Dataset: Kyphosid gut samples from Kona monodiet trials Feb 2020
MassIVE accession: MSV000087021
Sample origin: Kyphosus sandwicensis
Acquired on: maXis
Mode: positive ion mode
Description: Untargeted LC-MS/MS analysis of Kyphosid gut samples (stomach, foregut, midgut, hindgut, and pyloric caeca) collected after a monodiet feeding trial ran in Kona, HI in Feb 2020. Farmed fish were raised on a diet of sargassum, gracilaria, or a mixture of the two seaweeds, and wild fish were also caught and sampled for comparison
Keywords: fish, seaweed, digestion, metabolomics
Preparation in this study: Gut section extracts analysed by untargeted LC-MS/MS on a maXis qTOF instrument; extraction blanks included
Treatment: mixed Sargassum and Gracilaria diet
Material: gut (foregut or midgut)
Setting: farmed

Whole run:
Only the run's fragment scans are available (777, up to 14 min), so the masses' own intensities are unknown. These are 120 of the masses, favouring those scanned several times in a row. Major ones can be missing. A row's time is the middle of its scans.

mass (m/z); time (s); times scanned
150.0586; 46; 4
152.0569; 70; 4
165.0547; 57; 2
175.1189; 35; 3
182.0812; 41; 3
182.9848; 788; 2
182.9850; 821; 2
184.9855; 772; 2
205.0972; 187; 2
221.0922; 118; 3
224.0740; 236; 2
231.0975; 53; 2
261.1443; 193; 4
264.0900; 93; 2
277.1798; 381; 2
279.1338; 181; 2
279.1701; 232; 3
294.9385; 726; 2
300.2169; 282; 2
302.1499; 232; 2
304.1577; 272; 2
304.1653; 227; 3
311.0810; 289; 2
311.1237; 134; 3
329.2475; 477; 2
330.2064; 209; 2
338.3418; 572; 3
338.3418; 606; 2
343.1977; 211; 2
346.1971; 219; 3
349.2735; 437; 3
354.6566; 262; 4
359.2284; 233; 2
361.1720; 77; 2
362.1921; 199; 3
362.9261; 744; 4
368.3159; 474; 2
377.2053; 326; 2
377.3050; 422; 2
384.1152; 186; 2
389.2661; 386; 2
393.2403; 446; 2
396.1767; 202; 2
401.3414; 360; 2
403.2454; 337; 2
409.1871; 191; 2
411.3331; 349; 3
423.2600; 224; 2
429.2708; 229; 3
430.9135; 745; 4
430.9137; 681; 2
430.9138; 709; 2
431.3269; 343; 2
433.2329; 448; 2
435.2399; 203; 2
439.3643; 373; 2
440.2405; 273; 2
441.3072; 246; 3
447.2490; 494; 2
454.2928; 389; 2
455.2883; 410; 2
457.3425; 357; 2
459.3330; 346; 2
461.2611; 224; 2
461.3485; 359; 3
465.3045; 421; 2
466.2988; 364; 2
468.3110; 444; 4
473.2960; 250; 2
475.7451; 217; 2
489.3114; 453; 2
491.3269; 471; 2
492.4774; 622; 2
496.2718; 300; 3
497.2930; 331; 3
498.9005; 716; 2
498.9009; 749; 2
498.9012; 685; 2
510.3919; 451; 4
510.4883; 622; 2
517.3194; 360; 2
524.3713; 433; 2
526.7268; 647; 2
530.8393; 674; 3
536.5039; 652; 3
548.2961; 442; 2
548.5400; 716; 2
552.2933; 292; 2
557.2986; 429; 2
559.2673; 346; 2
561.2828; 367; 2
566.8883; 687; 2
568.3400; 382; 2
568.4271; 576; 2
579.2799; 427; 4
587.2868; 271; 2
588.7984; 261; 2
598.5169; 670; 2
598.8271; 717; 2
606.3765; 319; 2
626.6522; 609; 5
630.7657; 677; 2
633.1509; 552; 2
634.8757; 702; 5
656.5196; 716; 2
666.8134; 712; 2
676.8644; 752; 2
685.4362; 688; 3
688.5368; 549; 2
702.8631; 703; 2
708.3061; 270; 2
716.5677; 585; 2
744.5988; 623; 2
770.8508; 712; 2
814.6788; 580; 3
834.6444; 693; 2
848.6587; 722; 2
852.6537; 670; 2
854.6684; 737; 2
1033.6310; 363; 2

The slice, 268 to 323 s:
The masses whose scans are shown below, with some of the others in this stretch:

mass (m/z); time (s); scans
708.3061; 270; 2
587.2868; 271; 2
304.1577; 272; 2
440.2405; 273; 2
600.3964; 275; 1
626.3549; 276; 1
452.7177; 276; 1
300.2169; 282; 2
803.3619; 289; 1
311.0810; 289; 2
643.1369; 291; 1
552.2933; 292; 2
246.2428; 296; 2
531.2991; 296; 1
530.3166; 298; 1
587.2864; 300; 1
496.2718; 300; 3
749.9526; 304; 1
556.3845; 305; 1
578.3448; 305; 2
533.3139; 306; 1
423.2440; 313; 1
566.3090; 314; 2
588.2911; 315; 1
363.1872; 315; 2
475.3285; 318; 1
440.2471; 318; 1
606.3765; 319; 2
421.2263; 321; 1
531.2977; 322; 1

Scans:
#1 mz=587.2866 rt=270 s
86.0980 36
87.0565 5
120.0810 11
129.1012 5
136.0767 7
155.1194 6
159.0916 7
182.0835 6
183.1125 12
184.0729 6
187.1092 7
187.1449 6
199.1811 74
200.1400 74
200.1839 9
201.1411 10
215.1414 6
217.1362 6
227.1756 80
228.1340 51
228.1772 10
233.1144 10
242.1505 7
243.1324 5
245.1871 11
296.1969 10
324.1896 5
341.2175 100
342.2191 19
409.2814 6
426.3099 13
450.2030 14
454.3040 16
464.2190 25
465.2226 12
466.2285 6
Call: C33H39N4O6+; most likely C33H38N4O6 as [M+H]+. No structure assigned. A better scan would help confirm this.
Candidates for C33H38N4O6 [M+H]+, with the chance of each:
  C=CC1=C(C)C(Cc2[nH]c(C=C3N=C(CC4NC(=O)C(C)=C4C=C)C(C)=C3CCC(=O)O)c(CCC(=O)O)c2C)NC1=O (in silico): 10%
  other: 90%
Annotated peaks:
  120.0810 C8H10N+
  136.0767 C8H10NO+
  159.0916 C10H11N2+
  183.1125 C9H15N2O2+
  187.1449 C9H19N2O2+
  199.1811 C11H23N2O+
  200.1400 C9H18N3O2+
  227.1756 C12H23N2O2+
  228.1340 C10H18N3O3+
  233.1144 C9H17N2O5+
  242.1505 C11H20N3O3+
  245.1871 C12H25N2O3+
  296.1969 C15H26N3O3+
  450.2030 C25H28N3O5+ loss of C8H11NO
  464.2190 C26H30N3O5+ loss of C7H9NO

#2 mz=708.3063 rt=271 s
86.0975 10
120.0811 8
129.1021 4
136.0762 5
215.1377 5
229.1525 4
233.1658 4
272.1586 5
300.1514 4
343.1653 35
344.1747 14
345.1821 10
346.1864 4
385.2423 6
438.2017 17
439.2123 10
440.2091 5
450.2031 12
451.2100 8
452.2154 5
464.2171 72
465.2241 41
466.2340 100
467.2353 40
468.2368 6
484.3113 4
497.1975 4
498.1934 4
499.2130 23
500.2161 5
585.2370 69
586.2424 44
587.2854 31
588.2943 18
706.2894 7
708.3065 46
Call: Low-mass fragments fit 136.0762 C8H10NO+, 120.0811 C8H10N+.

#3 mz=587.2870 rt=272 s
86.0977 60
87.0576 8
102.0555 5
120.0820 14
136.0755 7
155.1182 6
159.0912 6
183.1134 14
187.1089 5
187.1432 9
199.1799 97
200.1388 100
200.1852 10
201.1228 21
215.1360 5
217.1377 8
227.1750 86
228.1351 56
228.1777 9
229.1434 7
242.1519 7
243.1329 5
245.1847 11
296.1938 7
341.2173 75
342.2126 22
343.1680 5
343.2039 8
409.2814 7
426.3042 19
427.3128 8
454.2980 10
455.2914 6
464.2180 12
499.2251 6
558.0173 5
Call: C33H39N4O6+; most likely C33H38N4O6 as [M+H]+. No structure assigned. Likely class: Tetrapyrroles and derivatives. A better scan would help confirm this.
Candidates for C33H38N4O6 [M+H]+, with the chance of each:
  C=CC1=C(C)C(Cc2[nH]c(C=C3N=C(CC4NC(=O)C(C)=C4C=C)C(C)=C3CCC(=O)O)c(CCC(=O)O)c2C)NC1=O (in silico): 11%
  other: 89%
Annotated peaks:
  102.0555 C4H8NO2+
  120.0820 C8H10N+
  136.0755 C8H10NO+
  155.1182 C8H15N2O+
  159.0912 C10H11N2+
  183.1134 C9H15N2O2+
  187.1089 C8H15N2O3+
  199.1799 C11H23N2O+
  200.1388 C9H18N3O2+
  201.1228 C9H17N2O3+
  227.1750 C12H23N2O2+
  228.1351 C10H18N3O3+
  229.1434 C12H21O4+
  426.3042 C30H38N2+•
  427.3128 C30H39N2+ loss of C3N2O6
  454.2980 C31H38N2O+•
  464.2180 C26H30N3O5+ loss of C7H9NO
  499.2251 C30H31N2O5+ loss of C3H8N2O

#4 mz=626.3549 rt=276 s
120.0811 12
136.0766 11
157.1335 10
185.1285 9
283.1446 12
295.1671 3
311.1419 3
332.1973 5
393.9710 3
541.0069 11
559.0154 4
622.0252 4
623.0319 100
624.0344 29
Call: Low-mass fragments fit 157.1335 C8H17N2O+, 120.0811 C8H10N+.

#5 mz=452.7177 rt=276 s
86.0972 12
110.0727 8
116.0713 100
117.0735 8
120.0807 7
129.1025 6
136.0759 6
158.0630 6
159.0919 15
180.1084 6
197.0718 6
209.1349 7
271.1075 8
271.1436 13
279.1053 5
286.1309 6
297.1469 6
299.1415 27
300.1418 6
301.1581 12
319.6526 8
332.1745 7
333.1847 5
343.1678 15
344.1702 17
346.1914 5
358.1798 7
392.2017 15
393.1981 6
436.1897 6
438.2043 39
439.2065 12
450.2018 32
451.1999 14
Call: Low-mass fragments fit 159.0919 C10H11N2+, 136.0759 C8H10NO+, 129.1025 C6H13N2O+, 120.0807 C8H10N+, 116.0713 C5H10NO2+.

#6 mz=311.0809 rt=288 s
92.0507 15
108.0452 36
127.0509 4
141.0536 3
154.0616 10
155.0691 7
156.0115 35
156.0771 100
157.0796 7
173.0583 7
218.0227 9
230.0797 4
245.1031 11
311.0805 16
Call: Likely Sulfadimethoxine, COc1cc(NS(=O)(=O)c2ccc(N)cc2)nc(OC)n1 (C12H14N4O4S, [M+H]+). Likely class: Benzene and substituted derivatives.
Candidates for C12H14N4O4S [M+H]+, with the chance of each:
  Sulfadimethoxine, COc1cc(NS(=O)(=O)c2ccc(N)cc2)nc(OC)n1: 79%
  sulphamoprine, COc1cc(OC)nc(NS(=O)(=O)c2ccc(N)cc2)n1: 9%
  Sulfadoxine, COc1ncnc(NS(=O)(=O)c2ccc(N)cc2)c1OC: 5%
  other: 7%
Annotated peaks:
  92.0507 C6H6N+ from *c1ccc(N)cc1
  108.0452 C6H6NO+
  154.0616 C6H8N3O2+ from *Nc1cc(OC)nc(OC)n1
  156.0115 C6H6NO2S+ from *S(=O)(=O)c1ccc(N)cc1
  156.0771 C6H10N3O2+ from *Nc1cc(OC)nc(OC)n1
  218.0227 C6H8N3O4S+ from *S(=O)(=O)Nc1cc(OC)nc(OC)n1
  245.1031 C12H13N4O2+ loss of H2O2S
  311.0805 precursor

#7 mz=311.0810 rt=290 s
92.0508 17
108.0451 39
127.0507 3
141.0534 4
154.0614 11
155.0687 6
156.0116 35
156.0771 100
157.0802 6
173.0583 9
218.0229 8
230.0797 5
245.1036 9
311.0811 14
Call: Likely Sulfadimethoxine, COc1cc(NS(=O)(=O)c2ccc(N)cc2)nc(OC)n1 (C12H14N4O4S, [M+H]+). Likely class: Benzene and substituted derivatives.
Candidates for C12H14N4O4S [M+H]+, with the chance of each:
  Sulfadimethoxine, COc1cc(NS(=O)(=O)c2ccc(N)cc2)nc(OC)n1: 79%
  sulphamoprine, COc1cc(OC)nc(NS(=O)(=O)c2ccc(N)cc2)n1: 9%
  Sulfadoxine, COc1ncnc(NS(=O)(=O)c2ccc(N)cc2)c1OC: 5%
  other: 7%
Annotated peaks:
  108.0451 C6H6NO+
  154.0614 C6H8N3O2+ from *Nc1cc(OC)nc(OC)n1
  156.0116 C6H6NO2S+ from *S(=O)(=O)c1ccc(N)cc1
  156.0771 C6H10N3O2+ from *Nc1cc(OC)nc(OC)n1
  218.0229 C6H8N3O4S+ from *S(=O)(=O)Nc1cc(OC)nc(OC)n1
  245.1036 C12H13N4O2+ loss of H2O2S
  311.0811 precursor

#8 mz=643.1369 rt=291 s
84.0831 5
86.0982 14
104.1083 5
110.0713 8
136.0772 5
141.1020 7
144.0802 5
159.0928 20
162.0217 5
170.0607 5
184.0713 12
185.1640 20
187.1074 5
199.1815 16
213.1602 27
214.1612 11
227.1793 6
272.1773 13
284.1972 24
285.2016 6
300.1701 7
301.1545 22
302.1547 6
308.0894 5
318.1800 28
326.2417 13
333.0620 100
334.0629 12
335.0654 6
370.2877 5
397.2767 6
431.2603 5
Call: Elutes with scan 6, and the two masses fit one molecule, C12H14N4O4S, as [M+H]+ there and [2M+Na]+ here. Likely Sulfadimethoxine, COc1cc(NS(=O)(=O)c2ccc(N)cc2)nc(OC)n1 (C12H14N4O4S, [2M+Na]+). Likely class: Benzene and substituted derivatives. This ion alone may not settle the call.
Annotated peaks:
  110.0713 C5H8N3+
  141.1020 C7H13N2O+
  144.0802 C10H10N+
  159.0928 C10H11N2+
  187.1074 C8H15N2O3+
  213.1602 C11H21N2O2+
  227.1793 C17H23+

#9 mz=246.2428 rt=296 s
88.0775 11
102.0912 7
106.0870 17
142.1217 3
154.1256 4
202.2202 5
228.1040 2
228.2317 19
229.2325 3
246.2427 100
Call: Ion formula C14H32NO2+; adduct and structure open. Likely class: Fatty Acyls. A better scan would help confirm this.
Annotated peaks:
  228.2317 C14H30NO+ loss of H2O
  246.2427 precursor

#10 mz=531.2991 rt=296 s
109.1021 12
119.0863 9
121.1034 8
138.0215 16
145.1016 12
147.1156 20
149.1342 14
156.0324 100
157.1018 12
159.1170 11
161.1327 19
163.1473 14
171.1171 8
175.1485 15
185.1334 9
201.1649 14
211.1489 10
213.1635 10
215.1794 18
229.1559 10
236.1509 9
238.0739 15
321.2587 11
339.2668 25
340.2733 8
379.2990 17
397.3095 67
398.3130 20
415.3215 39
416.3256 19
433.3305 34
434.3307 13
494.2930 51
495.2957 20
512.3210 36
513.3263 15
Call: Ion formula probably C27H47O8S+. A better scan would help confirm this.

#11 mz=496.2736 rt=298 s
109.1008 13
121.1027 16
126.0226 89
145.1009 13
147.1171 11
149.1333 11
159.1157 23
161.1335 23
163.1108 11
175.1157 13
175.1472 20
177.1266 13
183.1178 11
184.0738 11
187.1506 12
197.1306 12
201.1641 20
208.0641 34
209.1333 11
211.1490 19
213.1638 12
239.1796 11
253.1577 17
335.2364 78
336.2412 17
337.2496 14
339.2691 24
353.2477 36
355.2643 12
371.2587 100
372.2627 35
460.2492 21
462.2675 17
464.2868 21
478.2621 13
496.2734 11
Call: Ion formula probably C26H42NO6S+. Likely class: Steroids and steroid derivatives.
Annotated peaks:
  109.1008 C8H13+
  126.0226 C2H8NO3S+
  145.1009 C11H13+
  147.1171 C11H15+
  149.1333 C11H17+
  161.1335 C12H17+
  175.1157 C9H19OS+
  183.1178 C14H15+
  201.1641 C15H21+
  208.0641 C7H14NO4S+
  209.1333 C16H17+
  211.1490 C16H19+
  213.1638 C16H21+
  239.1796 C18H23+
  339.2691 C24H35O+ loss of C2H7NO5S
  353.2477 C24H33O2+
  355.2643 C24H35O2+ loss of C2H7NO4S
  371.2587 C24H35O3+ loss of C2H7NO3S
  478.2621 C26H40NO5S+ loss of H2O
  496.2734 precursor

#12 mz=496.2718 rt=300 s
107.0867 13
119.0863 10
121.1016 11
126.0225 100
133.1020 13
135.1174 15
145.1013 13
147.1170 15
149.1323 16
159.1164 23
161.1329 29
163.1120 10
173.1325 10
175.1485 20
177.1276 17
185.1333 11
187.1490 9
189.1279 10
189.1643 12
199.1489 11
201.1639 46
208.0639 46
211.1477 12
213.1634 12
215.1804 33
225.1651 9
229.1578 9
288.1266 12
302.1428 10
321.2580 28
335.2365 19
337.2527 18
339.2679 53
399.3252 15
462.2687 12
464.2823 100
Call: Ion formula C26H42NO6S+; adduct and structure open. Likely class: Steroids and steroid derivatives.
Candidates for C26H41NO6S [M+H]+, with the chance of each:
  CC(=CCC(=O)NCCS(=O)(=O)O)C1CCC2C3C(O)CC4CC(=O)CCC4(C)C3CCC12C: 11%
  CC(CCC(=O)NCCS(=O)(=O)O)C1CCC2C3CCC4CC(=O)CCC4(C)C3=CC(O)C12C (in silico): 3%
  other: 86%
Annotated peaks:
  107.0867 C8H11+
  119.0863 C9H11+
  121.1016 C9H13+
  126.0225 C2H8NO3S+
  133.1020 C10H13+
  135.1174 C10H15+
  145.1013 C11H13+
  147.1170 C11H15+
  149.1323 C11H17+
  159.1164 C12H15+
  161.1329 C12H17+
  163.1120 C11H15O+
  173.1325 C13H17+
  175.1485 C13H19+
  177.1276 C12H17O+
  185.1333 C14H17+
  187.1490 C14H19+
  189.1279 C13H17O+
  189.1643 C14H21+
  199.1489 C15H19+
  201.1639 C15H21+
  208.0639 C7H14NO4S+
  211.1477 C16H19+
  213.1634 C16H21+
  215.1804 C16H23+
  225.1651 C17H21+
  288.1266 C13H22NO4S+
  302.1428 C14H24NO4S+ loss of C12H18O2
  321.2580 C24H33+
  335.2365 C24H31O+
  337.2527 C24H33O+
  339.2679 C24H35O+ loss of C2H7NO5S

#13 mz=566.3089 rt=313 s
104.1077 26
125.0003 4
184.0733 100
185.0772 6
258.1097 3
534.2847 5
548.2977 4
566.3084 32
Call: Ion formula probably C26H49NO10P+.
Annotated peaks:
  104.1077 C5H14NO+
  184.0733 C5H15NO4P+
  534.2847 C25H45NO9P+ loss of CH4O
  548.2977 C26H47NO9P+ loss of H2O
  566.3084 precursor

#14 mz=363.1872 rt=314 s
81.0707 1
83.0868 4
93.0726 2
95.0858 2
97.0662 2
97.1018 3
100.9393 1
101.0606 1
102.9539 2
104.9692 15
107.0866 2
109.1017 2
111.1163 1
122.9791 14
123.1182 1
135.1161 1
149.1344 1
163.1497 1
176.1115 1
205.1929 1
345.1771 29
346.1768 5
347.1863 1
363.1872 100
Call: Mass differences fit H2O to 345.1771. Low-mass fragments fit 109.1017 C8H13+, 97.1018 C7H13+, 95.0858 C7H11+.

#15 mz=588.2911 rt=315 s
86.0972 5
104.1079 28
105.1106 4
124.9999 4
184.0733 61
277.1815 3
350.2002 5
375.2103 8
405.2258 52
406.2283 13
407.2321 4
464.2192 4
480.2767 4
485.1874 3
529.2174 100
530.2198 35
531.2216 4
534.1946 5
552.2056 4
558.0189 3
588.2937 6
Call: C26H48NNaO10P+; most likely C26H48NO10P as [M+Na]+. No structure assigned.
Candidates for C26H48NO10P [M+Na]+, with the chance of each:
  CCCCCC(O)C=CC1C(O)CC(O)C1CC=CCC(=O)OC(CO)COP(=O)([O-])OCC[N+](C)(C)C (in silico): 19%
  other: 81%
Annotated peaks:
  86.0972 C5H12N+
  104.1079 C5H14NO+
  529.2174 C23H39NaO10P+ loss of C3H9N
  588.2937 precursor

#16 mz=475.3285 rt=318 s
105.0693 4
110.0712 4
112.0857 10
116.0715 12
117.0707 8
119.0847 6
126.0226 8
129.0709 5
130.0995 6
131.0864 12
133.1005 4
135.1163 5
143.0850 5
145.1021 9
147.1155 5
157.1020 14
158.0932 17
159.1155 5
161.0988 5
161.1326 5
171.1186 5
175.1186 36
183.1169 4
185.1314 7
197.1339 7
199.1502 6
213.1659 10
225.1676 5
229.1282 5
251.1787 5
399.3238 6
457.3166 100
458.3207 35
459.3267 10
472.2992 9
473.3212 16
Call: C26H43N4O4+; most likely C26H42N4O4 as [M+H]+. No structure assigned.

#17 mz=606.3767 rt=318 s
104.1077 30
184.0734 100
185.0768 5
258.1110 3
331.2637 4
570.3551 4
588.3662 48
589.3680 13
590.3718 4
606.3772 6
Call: Tentative formulas, best first: C35H53NNaO6+ 0.38. Mass differences fit H2O to 588.3662. Low-mass fragments fit 104.1077 C5H14NO+. Commonly read as 104.1077 (choline), though other structures fit.

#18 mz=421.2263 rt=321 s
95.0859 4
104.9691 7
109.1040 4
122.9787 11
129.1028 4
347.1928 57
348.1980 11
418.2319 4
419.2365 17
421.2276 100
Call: Low-mass fragments fit 129.1028 C6H13N2O+, 95.0859 C7H11+.

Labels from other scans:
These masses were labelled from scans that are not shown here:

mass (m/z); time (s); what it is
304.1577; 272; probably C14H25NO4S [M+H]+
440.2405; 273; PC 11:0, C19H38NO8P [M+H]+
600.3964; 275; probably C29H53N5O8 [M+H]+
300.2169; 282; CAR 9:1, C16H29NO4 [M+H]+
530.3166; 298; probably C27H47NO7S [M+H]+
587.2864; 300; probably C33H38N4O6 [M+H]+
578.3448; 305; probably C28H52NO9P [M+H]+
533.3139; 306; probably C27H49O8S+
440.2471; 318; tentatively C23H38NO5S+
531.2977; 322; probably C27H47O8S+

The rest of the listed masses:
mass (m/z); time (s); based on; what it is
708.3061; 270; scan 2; unlabelled
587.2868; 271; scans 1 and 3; probably C33H38N4O6 [M+H]+
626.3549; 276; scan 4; unlabelled
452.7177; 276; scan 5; unlabelled
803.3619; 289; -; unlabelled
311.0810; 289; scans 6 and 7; likely Sulfadimethoxine, C12H14N4O4S [M+H]+, often an added standard
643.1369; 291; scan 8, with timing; probably [2M+Na]+ of the molecule that gives 311.0810 (likely Sulfadimethoxine), often an added standard
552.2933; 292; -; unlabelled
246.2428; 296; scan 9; probably C14H32NO2+
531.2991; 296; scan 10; tentatively C27H47O8S+
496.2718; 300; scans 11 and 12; tentatively C26H42NO6S+
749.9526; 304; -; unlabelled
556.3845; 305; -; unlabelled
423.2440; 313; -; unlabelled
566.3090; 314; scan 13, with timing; probably [M+H]+ of the molecule that gives 588.2911 (C26H48NO10P)
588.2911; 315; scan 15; probably C26H48NO10P [M+Na]+
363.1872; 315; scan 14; unlabelled
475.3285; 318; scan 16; probably C26H42N4O4 [M+H]+
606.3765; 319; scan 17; unlabelled
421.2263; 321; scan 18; unlabelled

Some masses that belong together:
- At 289 s, 2 masses probably come from one molecule, likely Sulfadimethoxine (C12H14N4O4S), often an added standard: 311.0810 [M+H]+ and 643.1369 [2M+Na]+.
- At 315 s, 2 masses probably come from one molecule, C26H48NO10P: 588.2911 [M+Na]+ and 566.3090 [M+H]+.